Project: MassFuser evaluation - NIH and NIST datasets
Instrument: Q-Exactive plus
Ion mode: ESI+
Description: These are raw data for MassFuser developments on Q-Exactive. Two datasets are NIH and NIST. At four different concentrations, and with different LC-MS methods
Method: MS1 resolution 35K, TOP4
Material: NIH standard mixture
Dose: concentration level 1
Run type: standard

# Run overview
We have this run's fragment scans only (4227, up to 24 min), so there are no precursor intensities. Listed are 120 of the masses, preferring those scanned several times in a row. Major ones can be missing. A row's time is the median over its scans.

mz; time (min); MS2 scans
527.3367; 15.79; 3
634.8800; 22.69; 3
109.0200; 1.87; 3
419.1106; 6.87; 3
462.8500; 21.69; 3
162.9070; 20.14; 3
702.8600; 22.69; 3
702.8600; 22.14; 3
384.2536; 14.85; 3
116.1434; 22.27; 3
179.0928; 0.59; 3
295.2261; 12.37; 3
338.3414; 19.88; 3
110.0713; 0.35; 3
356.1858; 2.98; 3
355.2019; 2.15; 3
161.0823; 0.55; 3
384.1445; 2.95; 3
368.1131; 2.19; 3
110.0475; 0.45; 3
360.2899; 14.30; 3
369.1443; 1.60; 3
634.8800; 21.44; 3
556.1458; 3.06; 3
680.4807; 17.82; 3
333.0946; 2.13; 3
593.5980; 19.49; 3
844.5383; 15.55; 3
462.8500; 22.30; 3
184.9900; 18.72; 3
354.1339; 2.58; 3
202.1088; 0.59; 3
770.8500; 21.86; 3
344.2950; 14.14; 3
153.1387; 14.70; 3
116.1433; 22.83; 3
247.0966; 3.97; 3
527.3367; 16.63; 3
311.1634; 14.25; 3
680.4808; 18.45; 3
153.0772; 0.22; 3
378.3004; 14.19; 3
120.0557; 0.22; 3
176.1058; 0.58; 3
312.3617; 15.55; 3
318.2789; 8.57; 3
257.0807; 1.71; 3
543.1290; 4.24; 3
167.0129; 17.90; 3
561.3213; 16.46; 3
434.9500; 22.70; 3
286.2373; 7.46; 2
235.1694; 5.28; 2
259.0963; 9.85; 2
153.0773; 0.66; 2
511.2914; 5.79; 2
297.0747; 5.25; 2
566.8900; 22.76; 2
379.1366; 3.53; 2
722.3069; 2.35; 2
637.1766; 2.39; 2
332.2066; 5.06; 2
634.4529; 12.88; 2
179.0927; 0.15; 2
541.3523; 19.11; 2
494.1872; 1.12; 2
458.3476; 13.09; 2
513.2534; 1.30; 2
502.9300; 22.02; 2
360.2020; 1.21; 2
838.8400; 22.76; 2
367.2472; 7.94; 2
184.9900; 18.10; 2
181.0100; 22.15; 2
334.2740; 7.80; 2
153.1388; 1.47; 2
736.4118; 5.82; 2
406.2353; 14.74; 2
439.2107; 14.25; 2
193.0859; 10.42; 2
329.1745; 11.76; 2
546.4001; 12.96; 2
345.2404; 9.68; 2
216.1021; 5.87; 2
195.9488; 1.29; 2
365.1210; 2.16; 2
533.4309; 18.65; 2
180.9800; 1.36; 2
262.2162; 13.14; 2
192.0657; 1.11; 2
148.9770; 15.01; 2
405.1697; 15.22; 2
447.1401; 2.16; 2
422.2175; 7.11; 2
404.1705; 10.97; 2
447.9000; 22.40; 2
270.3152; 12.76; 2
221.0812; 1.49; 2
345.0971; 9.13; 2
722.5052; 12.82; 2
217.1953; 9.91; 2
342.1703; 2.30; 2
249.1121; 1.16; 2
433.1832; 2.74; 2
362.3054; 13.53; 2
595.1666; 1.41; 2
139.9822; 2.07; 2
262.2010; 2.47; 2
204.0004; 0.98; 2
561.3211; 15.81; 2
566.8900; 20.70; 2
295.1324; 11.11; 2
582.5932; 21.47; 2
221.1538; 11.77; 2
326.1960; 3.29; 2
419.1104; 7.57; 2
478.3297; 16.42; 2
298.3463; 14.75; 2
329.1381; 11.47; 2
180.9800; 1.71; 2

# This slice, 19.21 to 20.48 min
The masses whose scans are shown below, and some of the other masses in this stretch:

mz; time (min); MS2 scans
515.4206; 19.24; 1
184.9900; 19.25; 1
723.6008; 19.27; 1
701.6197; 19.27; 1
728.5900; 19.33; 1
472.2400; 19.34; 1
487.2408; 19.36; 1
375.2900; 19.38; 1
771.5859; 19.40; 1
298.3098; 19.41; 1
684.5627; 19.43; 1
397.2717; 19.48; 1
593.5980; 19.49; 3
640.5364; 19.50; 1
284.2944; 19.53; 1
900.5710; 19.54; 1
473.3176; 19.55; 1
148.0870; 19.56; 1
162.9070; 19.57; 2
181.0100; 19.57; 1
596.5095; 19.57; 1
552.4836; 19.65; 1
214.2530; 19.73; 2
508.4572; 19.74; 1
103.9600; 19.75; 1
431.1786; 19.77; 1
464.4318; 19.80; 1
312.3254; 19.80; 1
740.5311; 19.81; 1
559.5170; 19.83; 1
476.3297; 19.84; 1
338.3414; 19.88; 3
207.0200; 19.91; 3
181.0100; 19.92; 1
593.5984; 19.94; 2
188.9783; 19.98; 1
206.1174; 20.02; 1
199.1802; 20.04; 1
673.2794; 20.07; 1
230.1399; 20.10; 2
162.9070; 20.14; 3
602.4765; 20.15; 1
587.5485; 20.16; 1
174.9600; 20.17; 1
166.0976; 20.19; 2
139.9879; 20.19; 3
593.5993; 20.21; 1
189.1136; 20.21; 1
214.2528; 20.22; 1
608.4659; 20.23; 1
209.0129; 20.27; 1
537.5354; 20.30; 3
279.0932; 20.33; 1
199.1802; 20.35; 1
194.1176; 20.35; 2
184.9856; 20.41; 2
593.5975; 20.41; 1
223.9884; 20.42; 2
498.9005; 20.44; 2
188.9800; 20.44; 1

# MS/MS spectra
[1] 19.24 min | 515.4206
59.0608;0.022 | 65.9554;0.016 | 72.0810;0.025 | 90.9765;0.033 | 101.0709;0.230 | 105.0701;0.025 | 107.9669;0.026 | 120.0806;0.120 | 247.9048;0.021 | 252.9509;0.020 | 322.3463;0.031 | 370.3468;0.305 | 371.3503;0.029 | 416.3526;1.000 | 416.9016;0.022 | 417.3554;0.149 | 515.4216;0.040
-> Best ion formula, uncertain: C32H55N2O3+.
Chance of each structure for C32H54N2O3 [M+H]+: 6% CCCCCCCCC=CCCCCCCCCN(C(=O)C(N)C(C)C)C(Cc1ccccc1)C(=O)O (in silico); 4% CCCCCCCCC=CCCCCCCCCNC(Cc1ccccc1)C(=O)NC(C(=O)O)C(C)C (in silico); 90% not listed
Assigned peaks: 515.4216 C32H55N2O3+ precursor; 416.3526 C27H46NO2+ (loss of C5H9NO); 370.3468 C26H44N+ (loss of C6H11NO3); 120.0806 C8H10N+; 101.0709 C4H9N2O+

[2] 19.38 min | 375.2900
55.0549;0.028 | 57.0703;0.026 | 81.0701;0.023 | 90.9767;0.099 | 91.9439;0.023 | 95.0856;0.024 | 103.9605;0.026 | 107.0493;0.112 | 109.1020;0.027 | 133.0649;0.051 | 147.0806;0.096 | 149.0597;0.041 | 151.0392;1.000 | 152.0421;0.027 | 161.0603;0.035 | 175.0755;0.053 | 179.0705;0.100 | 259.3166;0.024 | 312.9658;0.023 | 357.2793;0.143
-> Composition C24H39O3+; not identified further. Class: Benzene and substituted derivatives.
Chance of each structure for C24H38O3 [M+H]+: 27% 6-((Z)-pentadec-8-en-1-yl)salicylic acid, CCCCCCCCC=CCCCCCCCc1cccc(O)c1C(=O)O; 73% not listed
Assigned peaks: 357.2793 C24H37O2+ (loss of H2O); 179.0705 C10H11O3+ (loss of C14H28); 175.0755 C11H11O2+; 151.0392 C8H7O3+; 149.0597 C9H9O2+; 147.0806 C10H11O+; 133.0649 C9H9O+; 107.0493 C7H7O+

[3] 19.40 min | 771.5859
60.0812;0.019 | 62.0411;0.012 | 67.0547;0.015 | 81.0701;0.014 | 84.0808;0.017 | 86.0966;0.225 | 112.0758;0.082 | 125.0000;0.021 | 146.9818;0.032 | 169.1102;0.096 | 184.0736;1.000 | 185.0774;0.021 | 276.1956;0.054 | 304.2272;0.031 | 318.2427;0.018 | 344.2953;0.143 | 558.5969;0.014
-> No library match. No confident formula. By mass alone: 112.0758 C6H10NO+, 86.0966 C5H12N+.

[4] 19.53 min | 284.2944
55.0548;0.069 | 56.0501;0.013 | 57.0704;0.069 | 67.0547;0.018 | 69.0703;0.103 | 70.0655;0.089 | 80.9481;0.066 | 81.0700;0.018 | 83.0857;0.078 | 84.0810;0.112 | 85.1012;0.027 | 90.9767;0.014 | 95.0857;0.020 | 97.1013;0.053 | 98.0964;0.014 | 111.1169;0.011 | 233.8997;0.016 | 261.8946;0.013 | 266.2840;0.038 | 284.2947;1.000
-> Likely formula C18H37NO ([M+H]+, ion C18H38NO+).
Chance of each structure for C18H37NO [M+H]+: 18% N-octadecylidenehydroxylamine, CCCCCCCCCCCCCCCCCC=NO; 82% not listed
Assigned peaks: 284.2947 C18H38NO+ precursor; 266.2840 C18H36N+ (loss of H2O); 111.1169 C8H15+ (loss of C10H23NO); 98.0964 C6H12N+ (loss of C12H26O); 97.1013 C7H13+ (loss of C11H25NO); 95.0857 C7H11+; 85.1012 C6H13+ (loss of C12H25NO); 84.0810 C5H10N+; 83.0857 C6H11+; 81.0700 C6H9+; 70.0655 C4H8N+; 69.0703 C5H9+; 67.0547 C5H7+; 57.0704 C4H9+; 56.0501 C3H6N+; 55.0548 C4H7+

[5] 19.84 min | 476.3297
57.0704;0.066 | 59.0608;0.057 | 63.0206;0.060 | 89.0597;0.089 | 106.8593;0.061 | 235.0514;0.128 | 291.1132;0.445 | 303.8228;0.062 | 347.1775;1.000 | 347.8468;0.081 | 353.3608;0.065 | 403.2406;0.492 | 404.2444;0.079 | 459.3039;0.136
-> Tentatively bis(2,4-ditert-butylphenyl) hydrogen phosphite, CC(C)(C)c1ccc(OP(O)Oc2ccc(C(C)(C)C)cc2C(C)(C)C)c(C(C)(C)C)c1 (C28H43O3P, [M+NH4]+). Class: Benzene and substituted derivatives.
Chance of each structure for C28H43O3P [M+NH4]+: 56% bis(2,4-ditert-butylphenyl) hydrogen phosphite, CC(C)(C)c1ccc(OP(O)Oc2ccc(C(C)(C)C)cc2C(C)(C)C)c(C(C)(C)C)c1; 44% not listed
Assigned peaks: 459.3039 C28H44O3P+ (loss of NH3); 403.2406 C24H36O3P+ (loss of C4H11N); 347.1775 C20H28O3P+ (loss of C8H19N); 235.0514 C12H12O3P+; 57.0704 C4H9+

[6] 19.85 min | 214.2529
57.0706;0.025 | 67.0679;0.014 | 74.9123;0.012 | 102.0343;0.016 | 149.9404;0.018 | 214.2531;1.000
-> Composition C14H32N+; not identified further.

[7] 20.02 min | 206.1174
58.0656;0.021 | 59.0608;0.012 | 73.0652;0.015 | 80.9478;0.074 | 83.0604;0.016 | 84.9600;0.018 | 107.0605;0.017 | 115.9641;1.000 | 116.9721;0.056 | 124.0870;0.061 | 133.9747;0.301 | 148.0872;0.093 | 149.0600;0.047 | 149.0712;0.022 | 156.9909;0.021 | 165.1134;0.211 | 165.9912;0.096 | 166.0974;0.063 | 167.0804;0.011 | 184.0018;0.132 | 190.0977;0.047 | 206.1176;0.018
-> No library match. No confident formula. By mass alone: 166.0974 C8H12N3O+, 165.1134 C8H13N4+, 148.0872 C8H10N3+.

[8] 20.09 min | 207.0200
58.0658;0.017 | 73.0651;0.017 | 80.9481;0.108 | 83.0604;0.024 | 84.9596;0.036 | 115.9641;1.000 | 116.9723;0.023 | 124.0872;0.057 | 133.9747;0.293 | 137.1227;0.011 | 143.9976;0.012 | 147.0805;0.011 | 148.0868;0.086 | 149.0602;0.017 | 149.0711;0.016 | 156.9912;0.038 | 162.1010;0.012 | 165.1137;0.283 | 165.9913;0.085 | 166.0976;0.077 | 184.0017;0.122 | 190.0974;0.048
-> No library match. No confident formula.

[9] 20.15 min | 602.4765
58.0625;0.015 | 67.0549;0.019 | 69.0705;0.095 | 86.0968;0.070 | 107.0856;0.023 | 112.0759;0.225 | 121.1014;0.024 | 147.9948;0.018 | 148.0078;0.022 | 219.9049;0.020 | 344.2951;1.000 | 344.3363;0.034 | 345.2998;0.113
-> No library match. Ranked ion formulas (unconfirmed): C37H64NO5+, score 0.52. Assuming C37H64NO5+: fragments: 344.2951 C23H38NO+, 69.0705 C5H9+.

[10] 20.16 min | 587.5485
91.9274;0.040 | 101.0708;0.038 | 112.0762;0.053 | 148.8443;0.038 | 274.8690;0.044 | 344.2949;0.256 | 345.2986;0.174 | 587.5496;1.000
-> Best ion formula, uncertain: C36H72N2NaO2+. Another ion of the same compound would help confirm this.

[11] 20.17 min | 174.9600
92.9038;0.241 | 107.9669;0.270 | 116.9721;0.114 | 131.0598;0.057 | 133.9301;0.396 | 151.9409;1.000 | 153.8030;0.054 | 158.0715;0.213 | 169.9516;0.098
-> Likely inorganic or metal-containing ion.

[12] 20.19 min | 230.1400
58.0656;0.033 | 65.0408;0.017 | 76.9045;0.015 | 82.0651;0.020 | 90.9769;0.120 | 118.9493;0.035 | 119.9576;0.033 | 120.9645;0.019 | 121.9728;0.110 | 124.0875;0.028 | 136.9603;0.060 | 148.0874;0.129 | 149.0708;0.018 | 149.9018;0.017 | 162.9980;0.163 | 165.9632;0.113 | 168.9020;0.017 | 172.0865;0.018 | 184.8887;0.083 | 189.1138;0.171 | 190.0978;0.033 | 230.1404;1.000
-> Best ion formula, uncertain: C12H16N5+. This spectrum alone may not be enough to confirm it.

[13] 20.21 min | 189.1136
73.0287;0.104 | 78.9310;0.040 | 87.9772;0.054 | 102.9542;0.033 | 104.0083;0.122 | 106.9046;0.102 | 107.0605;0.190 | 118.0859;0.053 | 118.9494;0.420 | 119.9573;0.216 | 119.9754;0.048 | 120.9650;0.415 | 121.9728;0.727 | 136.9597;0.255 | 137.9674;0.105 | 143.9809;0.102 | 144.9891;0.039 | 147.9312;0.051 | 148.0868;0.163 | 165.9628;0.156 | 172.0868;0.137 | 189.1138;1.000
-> Best ion formula, uncertain: C10H13N4+. Another ion of the same compound would help confirm this. Some main peaks are unassigned, so the spectrum may be mixed.

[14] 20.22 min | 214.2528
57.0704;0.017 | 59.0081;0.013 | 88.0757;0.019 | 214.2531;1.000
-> Composition C14H32N+; not identified further.

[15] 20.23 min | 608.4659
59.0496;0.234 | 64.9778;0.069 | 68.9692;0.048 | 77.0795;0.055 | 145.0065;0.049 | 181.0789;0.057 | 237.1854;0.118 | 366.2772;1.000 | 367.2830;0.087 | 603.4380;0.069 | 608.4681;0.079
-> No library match. Ranked ion formulas (unconfirmed): C39H62NO4+, score 0.15. By mass alone: 59.0496 C3H7O+.

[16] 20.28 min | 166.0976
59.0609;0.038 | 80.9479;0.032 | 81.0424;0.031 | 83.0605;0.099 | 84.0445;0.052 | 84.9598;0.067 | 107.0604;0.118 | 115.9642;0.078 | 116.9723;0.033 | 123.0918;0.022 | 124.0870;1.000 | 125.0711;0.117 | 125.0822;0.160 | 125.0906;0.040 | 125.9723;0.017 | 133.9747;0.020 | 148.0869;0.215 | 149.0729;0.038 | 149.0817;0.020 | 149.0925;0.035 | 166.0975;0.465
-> Likely formula C8H11N3O ([M+H]+, ion C8H12N3O+).
Chance of each structure for C8H11N3O [M+H]+: 9% N-(2,5-dimethylpyrimidin-4-yl)acetamide, CC(=O)Nc1nc(C)ncc1C (in silico); 4% CC(=O)Nc1cnc(C)nc1C (in silico); 4% CC(=O)Nc1nc(C)cnc1C (in silico); 83% not listed
Assigned peaks: 166.0975 C8H12N3O+ precursor; 148.0869 C8H10N3+ (loss of H2O); 125.0711 C6H9N2O+ (loss of C2H3N); 124.0870 C6H10N3+ (loss of C2H2O); 107.0604 C6H7N2+ (loss of C2H5NO); 84.0445 C4H6NO+ (loss of C4H6N2); 83.0605 C4H7N2+ (loss of C4H5NO)

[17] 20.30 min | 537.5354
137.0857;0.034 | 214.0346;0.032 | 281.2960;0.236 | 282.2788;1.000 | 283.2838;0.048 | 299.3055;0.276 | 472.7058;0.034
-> [M+H]+ of C34H68N2O2; a weak lead is N-[2-(hexadecanoylamino)ethyl]hexadecanamide, CCCCCCCCCCCCCCCC(=O)NCCNC(=O)CCCCCCCCCCCCCCC or something close to it. Class: Fatty Acyls.
Assigned peaks: 299.3055 C18H39N2O+; 282.2788 C18H36NO+; 281.2960 C18H37N2+

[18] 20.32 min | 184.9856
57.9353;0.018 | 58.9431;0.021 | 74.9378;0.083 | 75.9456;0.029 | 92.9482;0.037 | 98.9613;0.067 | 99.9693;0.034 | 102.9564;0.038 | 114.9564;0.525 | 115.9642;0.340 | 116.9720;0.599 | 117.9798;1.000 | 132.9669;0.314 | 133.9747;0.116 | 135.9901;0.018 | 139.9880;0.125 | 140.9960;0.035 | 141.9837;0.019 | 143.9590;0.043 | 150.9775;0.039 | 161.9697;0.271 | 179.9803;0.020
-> Likely inorganic or metal-containing ion.

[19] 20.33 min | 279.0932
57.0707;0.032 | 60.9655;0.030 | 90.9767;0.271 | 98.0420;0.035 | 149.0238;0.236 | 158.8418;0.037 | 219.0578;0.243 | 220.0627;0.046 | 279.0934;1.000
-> Composition C18H16OP+; not identified further. This scan alone may not settle the call.

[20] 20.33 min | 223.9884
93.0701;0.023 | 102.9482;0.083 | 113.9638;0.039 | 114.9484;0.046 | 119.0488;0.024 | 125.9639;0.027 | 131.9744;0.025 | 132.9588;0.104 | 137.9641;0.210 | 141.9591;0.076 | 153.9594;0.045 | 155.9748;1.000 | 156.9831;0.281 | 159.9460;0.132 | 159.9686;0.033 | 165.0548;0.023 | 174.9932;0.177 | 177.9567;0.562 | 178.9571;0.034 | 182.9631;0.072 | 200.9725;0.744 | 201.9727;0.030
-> Likely inorganic or metal-containing ion.

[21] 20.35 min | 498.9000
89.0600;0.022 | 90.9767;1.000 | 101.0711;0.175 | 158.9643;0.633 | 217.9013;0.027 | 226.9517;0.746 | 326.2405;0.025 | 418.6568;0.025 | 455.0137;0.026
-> Likely salt cluster ion.

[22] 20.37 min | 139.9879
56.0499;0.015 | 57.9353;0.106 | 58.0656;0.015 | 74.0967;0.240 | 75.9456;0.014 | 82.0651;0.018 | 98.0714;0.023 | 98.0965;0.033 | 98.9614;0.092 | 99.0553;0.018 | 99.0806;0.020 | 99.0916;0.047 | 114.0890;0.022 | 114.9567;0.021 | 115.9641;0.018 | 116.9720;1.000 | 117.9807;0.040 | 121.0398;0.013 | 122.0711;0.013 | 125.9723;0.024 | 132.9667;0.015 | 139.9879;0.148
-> Probably not a sample metabolite as such: nickel adduct ion, NiC4H6N2+.

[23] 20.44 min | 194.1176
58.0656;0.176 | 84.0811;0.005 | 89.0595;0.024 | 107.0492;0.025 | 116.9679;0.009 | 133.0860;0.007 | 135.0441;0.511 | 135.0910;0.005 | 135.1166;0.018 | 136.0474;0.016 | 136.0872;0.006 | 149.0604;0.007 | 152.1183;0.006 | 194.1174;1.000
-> Tentatively (4-carboxyphenyl)methyl-trimethylazanium, C[N+](C)(C)Cc1ccc(C(=O)O)cc1 (C11H16NO2, [M]+).
Chance of each structure for C11H16NO2 [M]+: 57% (4-carboxyphenyl)methyl-trimethylazanium, C[N+](C)(C)Cc1ccc(C(=O)O)cc1; 6% (3-carboxyphenyl)methyl-trimethylazanium, C[N+](C)(C)Cc1cccc(C(=O)O)c1; 37% not listed
Assigned peaks: 194.1174 C11H16NO2+ precursor; 135.0441 C8H7O2+ (loss of C3H9N); 107.0492 C7H7O+ (loss of C4H9NO); 58.0656 C3H8N+ (loss of C8H8O2)

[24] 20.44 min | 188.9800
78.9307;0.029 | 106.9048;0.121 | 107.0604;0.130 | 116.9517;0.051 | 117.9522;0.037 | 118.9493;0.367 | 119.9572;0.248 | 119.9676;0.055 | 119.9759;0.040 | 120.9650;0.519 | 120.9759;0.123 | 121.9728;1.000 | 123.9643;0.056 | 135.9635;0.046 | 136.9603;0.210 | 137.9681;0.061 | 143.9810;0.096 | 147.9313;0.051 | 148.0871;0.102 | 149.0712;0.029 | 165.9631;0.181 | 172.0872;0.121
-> Likely inorganic or metal-containing ion.

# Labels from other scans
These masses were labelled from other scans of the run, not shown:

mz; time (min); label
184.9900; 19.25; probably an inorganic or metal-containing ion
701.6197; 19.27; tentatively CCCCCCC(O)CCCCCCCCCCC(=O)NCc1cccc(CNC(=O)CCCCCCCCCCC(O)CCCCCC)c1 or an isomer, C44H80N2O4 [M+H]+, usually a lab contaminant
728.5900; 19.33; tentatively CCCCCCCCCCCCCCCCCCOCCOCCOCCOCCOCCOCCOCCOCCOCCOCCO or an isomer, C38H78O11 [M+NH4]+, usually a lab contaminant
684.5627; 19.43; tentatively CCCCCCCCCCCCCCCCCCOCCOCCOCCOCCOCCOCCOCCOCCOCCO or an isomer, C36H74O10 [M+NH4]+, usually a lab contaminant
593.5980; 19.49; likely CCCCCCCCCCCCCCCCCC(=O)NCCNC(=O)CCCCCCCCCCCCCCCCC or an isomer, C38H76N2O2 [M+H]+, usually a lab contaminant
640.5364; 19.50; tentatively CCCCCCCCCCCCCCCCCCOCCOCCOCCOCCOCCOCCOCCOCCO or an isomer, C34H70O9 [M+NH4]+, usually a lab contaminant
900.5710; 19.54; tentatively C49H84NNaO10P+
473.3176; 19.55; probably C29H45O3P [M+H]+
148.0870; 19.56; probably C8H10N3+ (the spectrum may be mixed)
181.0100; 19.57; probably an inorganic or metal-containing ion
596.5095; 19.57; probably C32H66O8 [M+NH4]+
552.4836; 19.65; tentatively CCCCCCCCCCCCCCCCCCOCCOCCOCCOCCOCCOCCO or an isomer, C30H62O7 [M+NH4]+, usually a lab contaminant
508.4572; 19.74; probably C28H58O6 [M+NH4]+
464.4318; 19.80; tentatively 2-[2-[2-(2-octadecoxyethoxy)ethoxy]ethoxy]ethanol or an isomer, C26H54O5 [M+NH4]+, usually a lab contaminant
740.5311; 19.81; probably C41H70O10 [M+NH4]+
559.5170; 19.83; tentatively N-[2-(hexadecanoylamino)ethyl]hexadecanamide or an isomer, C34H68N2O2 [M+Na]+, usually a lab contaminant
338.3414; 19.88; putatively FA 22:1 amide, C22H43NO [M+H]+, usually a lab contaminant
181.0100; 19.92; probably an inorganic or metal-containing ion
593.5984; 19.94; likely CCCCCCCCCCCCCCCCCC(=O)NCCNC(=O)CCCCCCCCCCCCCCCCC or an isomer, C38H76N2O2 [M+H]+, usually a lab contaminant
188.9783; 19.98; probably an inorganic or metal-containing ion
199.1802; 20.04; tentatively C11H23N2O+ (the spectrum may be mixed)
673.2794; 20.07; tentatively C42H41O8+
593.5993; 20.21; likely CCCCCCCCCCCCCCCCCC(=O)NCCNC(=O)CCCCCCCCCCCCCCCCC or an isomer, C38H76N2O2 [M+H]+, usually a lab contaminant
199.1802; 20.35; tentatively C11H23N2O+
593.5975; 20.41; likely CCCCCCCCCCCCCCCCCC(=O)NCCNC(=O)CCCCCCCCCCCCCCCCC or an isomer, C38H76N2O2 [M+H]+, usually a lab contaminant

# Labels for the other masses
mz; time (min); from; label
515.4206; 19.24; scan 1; tentatively C32H55N2O3+
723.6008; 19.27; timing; probably [M+Na]+ of the molecule that gives 701.6197 (C44H80N2O4), usually a lab contaminant
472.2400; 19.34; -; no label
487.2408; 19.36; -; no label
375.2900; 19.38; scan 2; C24H39O3+
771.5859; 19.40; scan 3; no label
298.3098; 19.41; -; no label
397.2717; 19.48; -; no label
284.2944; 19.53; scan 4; probably C18H37NO [M+H]+
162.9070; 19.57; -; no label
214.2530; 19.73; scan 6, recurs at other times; probably C14H32N+ (perhaps background, or a peak's tail)
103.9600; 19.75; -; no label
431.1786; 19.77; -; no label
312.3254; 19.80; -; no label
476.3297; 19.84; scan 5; tentatively bis(2,4-ditert-butylphenyl) hydrogen phosphite, C28H43O3P [M+NH4]+, usually a lab contaminant
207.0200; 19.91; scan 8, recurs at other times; no label (perhaps background, or a peak's tail)
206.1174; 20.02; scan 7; no label
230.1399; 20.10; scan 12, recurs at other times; tentatively C12H16N5+ (perhaps background, or a peak's tail)
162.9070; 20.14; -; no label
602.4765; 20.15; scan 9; no label
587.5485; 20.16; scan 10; tentatively C36H72N2NaO2+
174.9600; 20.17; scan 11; probably an inorganic or metal-containing ion
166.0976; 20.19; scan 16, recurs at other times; probably C8H11N3O [M+H]+ (perhaps background, or a peak's tail)
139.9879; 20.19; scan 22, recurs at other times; probably a nickel adduct ion (perhaps background, or a peak's tail)
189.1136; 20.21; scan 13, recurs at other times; tentatively C10H13N4+ (the spectrum may be mixed) (perhaps background, or a peak's tail)
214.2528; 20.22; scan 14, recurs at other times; probably C14H32N+ (perhaps background, or a peak's tail)
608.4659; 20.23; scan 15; no label
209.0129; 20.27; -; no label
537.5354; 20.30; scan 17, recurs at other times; tentatively N-[2-(hexadecanoylamino)ethyl]hexadecanamide or an isomer, C34H68N2O2 [M+H]+, usually a lab contaminant (perhaps background, or a peak's tail)
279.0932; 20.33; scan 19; probably C18H16OP+
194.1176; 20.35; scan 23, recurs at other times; tentatively (4-carboxyphenyl)methyl-trimethylazanium, C11H16NO2 [M]+, usually a lab contaminant (perhaps background, or a peak's tail)
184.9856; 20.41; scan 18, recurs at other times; probably an inorganic or metal-containing ion (perhaps background, or a peak's tail)
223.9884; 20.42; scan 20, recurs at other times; probably an inorganic or metal-containing ion (perhaps background, or a peak's tail)
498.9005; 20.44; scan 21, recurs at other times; probably a salt cluster ion (perhaps background, or a peak's tail)
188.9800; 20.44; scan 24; probably an inorganic or metal-containing ion

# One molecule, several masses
- At 19.27 min, 2 masses probably come from one molecule, tentatively CCCCCCC(O)CCCCCCCCCCC(=O)NCc1cccc(CNC(=O)CCCCCCCCCCC(O)CCCCCC)c1 or an isomer (C44H80N2O4), usually a lab contaminant: 701.6197 [M+H]+ and 723.6008 [M+Na]+.